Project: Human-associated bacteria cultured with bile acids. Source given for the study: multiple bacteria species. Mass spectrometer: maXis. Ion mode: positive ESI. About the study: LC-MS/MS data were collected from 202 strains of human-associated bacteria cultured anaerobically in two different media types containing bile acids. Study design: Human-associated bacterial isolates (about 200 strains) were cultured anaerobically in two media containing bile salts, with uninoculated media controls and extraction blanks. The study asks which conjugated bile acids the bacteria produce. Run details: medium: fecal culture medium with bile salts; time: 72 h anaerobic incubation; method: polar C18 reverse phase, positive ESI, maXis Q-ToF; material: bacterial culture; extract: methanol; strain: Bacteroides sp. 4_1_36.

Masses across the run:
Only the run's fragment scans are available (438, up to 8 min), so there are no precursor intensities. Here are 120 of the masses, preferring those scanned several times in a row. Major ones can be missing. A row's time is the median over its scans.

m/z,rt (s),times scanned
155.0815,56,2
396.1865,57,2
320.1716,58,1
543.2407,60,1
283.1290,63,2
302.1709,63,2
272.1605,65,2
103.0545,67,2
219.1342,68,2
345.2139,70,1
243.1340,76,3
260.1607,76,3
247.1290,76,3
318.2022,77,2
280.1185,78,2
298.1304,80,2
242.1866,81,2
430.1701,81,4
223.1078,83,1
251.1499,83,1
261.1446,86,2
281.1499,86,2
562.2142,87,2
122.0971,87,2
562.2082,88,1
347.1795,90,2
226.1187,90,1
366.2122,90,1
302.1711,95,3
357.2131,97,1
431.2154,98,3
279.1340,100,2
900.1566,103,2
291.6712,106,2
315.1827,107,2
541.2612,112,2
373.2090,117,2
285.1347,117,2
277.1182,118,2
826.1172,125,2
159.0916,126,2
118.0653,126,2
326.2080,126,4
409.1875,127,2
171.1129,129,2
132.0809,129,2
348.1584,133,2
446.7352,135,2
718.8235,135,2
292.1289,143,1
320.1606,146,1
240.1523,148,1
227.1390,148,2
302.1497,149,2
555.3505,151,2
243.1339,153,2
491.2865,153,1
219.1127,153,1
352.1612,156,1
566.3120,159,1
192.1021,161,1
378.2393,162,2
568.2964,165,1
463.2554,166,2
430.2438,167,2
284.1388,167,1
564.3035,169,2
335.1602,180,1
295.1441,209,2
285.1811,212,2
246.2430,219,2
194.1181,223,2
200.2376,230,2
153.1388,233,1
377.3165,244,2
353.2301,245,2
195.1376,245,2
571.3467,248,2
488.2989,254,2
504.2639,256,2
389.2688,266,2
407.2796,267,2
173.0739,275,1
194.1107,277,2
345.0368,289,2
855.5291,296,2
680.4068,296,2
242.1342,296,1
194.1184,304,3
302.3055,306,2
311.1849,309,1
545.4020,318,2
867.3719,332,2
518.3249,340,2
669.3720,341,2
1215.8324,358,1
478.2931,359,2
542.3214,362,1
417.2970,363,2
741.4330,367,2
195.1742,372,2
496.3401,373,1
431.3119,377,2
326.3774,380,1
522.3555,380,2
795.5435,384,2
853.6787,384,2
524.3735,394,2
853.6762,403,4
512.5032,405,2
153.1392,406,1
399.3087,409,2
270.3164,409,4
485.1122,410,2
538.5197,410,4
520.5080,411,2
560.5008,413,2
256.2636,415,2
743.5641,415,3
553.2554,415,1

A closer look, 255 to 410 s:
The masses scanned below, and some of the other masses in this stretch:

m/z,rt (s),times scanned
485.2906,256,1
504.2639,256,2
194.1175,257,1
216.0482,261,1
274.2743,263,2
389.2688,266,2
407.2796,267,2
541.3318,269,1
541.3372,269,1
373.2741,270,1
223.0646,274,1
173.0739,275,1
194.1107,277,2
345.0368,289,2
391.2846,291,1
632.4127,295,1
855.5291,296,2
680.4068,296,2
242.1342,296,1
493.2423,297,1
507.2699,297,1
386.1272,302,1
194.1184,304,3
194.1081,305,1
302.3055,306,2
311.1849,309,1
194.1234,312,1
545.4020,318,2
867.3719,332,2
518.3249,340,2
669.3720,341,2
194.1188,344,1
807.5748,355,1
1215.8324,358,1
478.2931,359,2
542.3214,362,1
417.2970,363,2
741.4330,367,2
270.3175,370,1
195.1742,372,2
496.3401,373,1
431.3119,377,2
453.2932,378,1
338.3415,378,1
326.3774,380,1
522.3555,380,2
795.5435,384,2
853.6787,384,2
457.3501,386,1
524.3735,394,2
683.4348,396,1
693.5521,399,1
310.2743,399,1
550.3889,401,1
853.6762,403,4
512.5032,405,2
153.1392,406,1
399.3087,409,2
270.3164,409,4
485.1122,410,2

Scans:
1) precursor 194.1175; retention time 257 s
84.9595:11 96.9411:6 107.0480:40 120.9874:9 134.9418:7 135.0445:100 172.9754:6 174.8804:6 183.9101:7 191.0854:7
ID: Losses from the precursor: C3H9N to 135.0445. Composition C11H16NO2+; not identified further. This scan alone may not settle the call.
Candidates for C11H16NO2 [M]+, with the chance of each:
(4-carboxyphenyl)methyl-trimethylazanium, C[N+](C)(C)Cc1ccc(C(=O)O)cc1 24%
none of these 76%

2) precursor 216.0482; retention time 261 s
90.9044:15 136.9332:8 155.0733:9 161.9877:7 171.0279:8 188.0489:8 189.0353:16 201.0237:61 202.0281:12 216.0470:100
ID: Ion formula probably C12H10NOS+.

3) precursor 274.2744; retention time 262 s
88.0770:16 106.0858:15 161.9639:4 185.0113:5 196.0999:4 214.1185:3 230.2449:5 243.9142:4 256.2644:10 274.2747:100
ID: Losses from the precursor: H2O to 256.2644. Composition C16H36NO2+; not identified further.

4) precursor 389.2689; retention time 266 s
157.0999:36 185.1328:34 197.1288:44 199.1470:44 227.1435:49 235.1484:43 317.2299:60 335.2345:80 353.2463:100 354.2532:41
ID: Losses from the precursor: 2 H2O to 353.2463. [M+H-H2O]+ of C24H38O5, probably 7-Ketodeoxycholic acid, CC(CCC(=O)O)C1CCC2C3C(=O)CC4CC(O)CCC4(C)C3CC(O)C12C.

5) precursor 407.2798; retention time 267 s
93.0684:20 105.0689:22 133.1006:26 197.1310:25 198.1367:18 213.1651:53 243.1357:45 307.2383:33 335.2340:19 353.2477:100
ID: Losses from the precursor: 3 H2O to 353.2477. Fragments: 353.2477 C24H33O2+, 133.1006 C10H13+, 105.0689 C8H9+. Ion C24H39O5+, likely [M+H]+ of C24H38O5; structure open.

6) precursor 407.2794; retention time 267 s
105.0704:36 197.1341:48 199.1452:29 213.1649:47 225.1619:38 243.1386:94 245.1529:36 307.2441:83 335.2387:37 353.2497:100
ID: Composition C24H39O5+; not identified further. This scan alone may not settle the call.

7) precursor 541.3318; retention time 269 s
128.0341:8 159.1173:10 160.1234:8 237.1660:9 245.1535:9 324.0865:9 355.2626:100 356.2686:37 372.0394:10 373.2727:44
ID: By mass alone: 159.1173 C12H15+, 128.0341 C5H6NO3+. No confident formula. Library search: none.

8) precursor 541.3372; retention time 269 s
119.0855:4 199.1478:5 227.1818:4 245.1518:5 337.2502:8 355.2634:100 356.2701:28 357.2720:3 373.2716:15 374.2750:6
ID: Ion C29H49O9+, likely [M+H]+ of C29H48O9; structure open. Some main peaks are unassigned, so the spectrum may be mixed.

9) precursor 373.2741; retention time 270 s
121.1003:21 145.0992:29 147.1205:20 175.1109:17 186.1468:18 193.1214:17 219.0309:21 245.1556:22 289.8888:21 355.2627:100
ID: Losses from the precursor: H2O to 355.2627. Fragments: 355.2627 C24H35O2+, 193.1214 C12H17O2+, 175.1109 C12H15O+, 121.1003 C9H13+. Composition C24H37O3+; not identified further. Some main peaks are unassigned, so the spectrum may be mixed.

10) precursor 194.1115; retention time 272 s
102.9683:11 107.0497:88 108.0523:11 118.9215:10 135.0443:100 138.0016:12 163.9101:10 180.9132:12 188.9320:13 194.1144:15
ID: No confident formula. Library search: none.

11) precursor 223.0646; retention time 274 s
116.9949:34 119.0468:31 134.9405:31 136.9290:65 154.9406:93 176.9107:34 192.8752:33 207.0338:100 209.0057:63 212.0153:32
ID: Ion formula probably C9H19S3+. This scan alone may not settle the call. Some main peaks are unassigned, so the spectrum may be mixed.

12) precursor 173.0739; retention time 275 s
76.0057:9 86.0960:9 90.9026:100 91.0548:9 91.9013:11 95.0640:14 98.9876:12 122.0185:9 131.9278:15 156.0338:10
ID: By mass alone: 86.0960 C5H12N+. No confident formula. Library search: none.

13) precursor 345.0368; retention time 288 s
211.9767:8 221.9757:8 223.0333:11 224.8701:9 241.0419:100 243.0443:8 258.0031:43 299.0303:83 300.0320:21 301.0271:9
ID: Losses from the precursor: CH2O2 to 299.0303. Ion formula probably C16H13N2O3S2+.
Candidates for C16H12N2O3S2 [M+H]+, with the chance of each:
O=C(O)C1CCc2sc3[nH]c(=S)n(-c4ccccc4)c(=O)c3c21 8%
O=C(O)C1CSC(C2=NC3=CC(C=c4cc(O)ccc4=C3)S2)=N1 6%
none of these 86%

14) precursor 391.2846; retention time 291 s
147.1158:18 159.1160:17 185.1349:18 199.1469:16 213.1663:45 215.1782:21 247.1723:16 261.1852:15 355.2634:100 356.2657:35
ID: Losses from the precursor: 2 H2O to 355.2634. Composition C24H39O4+; not identified further. Class: Steroids and steroid derivatives. This scan alone may not settle the call.

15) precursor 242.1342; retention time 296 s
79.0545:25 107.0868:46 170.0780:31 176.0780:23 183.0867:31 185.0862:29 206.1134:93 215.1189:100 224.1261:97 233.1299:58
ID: Losses from the precursor: 2 H2O to 206.1134. By mass alone: 79.0545 C6H7+. No confident formula. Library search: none.

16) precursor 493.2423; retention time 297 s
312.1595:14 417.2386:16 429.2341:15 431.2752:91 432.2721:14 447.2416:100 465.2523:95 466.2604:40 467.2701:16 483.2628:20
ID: Ion formula probably C27H33N4O5+. This scan alone may not settle the call.

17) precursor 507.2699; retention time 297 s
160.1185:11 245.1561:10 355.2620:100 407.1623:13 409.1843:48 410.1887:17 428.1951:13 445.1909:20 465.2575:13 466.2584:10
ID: Losses from the precursor: C2H2O to 465.2575. No confident formula. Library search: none.

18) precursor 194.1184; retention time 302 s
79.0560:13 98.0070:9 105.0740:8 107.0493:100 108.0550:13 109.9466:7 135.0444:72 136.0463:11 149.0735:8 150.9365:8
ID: Losses from the precursor: C3H9N to 135.0444. Composition C11H16NO2+; not identified further. This scan alone may not settle the call.

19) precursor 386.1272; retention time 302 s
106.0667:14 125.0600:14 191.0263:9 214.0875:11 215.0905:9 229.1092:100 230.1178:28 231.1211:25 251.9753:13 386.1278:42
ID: Ion C18H20N5O3S+, likely [M+H]+ of C18H19N5O3S; structure open. This scan alone may not settle the call.

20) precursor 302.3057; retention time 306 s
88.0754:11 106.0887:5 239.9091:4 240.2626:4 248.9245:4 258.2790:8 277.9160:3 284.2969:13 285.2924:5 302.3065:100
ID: Ion formula probably C18H40NO2+.

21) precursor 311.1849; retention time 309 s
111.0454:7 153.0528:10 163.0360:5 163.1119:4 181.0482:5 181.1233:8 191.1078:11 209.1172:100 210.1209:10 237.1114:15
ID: Ion formula probably C17H27O5+. This scan alone may not settle the call.

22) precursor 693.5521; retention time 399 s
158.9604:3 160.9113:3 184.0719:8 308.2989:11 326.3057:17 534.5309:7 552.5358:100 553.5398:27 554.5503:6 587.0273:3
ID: Peaks explained: 552.5358 C35H70NO3+, 326.3057 C20H40NO2+. Composition C37H78N2O7P+; not identified further. Class: Organic phosphoric acids and derivatives.

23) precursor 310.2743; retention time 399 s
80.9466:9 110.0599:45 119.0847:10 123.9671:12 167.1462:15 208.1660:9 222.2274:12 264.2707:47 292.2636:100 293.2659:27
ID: Composition C19H36NO2+; not identified further.

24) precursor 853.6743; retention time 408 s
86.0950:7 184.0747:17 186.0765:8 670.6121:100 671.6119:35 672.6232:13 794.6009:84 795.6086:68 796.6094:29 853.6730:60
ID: Lipid SM 42:1;O3 (C47H95N2O7P, [M+Na]+); chains and positions are not fixed.

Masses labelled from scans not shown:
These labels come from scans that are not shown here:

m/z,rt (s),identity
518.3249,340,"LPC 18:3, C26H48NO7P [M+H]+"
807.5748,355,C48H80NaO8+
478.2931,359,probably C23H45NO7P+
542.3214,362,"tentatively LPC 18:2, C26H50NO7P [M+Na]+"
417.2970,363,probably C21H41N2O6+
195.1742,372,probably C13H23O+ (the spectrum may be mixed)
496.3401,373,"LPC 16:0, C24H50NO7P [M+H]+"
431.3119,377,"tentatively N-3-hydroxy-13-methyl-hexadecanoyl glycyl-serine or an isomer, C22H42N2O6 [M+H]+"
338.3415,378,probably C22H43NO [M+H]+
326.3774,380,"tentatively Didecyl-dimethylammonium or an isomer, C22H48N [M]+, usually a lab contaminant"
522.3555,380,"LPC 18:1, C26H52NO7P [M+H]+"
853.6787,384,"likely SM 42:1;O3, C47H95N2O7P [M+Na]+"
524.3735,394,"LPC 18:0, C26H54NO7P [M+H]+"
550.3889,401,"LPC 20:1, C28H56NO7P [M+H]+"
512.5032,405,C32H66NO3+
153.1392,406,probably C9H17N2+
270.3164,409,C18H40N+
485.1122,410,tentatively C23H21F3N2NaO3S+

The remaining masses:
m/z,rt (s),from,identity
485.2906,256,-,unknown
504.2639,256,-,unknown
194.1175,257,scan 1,probably C11H16NO2+
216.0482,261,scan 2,tentatively C12H10NOS+
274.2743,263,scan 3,probably C16H36NO2+
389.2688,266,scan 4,"likely 7-Ketodeoxycholic acid, C24H38O5 [M+H-H2O]+"
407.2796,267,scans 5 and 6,probably C24H38O5 [M+H]+
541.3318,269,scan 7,unknown
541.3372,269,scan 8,probably C29H48O9 [M+H]+ (the spectrum may be mixed)
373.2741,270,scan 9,probably C24H37O3+ (the spectrum may be mixed)
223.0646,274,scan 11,tentatively C9H19S3+ (the spectrum may be mixed)
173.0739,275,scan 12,unknown
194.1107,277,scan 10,unknown
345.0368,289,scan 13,tentatively C16H13N2O3S2+
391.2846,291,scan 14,probably C24H39O4+
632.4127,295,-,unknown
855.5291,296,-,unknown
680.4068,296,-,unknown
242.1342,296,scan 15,unknown
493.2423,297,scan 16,tentatively C27H33N4O5+
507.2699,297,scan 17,unknown
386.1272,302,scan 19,probably C18H19N5O3S [M+H]+
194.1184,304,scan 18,probably C11H16NO2+
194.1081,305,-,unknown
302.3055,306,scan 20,tentatively C18H40NO2+
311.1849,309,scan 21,tentatively C17H27O5+
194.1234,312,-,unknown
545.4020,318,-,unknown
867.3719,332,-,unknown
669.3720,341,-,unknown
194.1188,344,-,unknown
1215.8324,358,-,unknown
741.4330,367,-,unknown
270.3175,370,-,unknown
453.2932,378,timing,probably [M+Na]+ of the molecule that gives 431.3119 (C22H42N2O6)
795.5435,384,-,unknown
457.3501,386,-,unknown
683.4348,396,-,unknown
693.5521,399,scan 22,C37H78N2O7P+
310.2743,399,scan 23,C19H36NO2+
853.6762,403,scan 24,"SM 42:1;O3, C47H95N2O7P [M+Na]+"
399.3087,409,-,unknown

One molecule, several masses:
- At 377 s, 2 masses probably come from one molecule, tentatively N-3-hydroxy-13-methyl-hexadecanoyl glycyl-serine or an isomer (C22H42N2O6): 431.3119 [M+H]+ and 453.2932 [M+Na]+.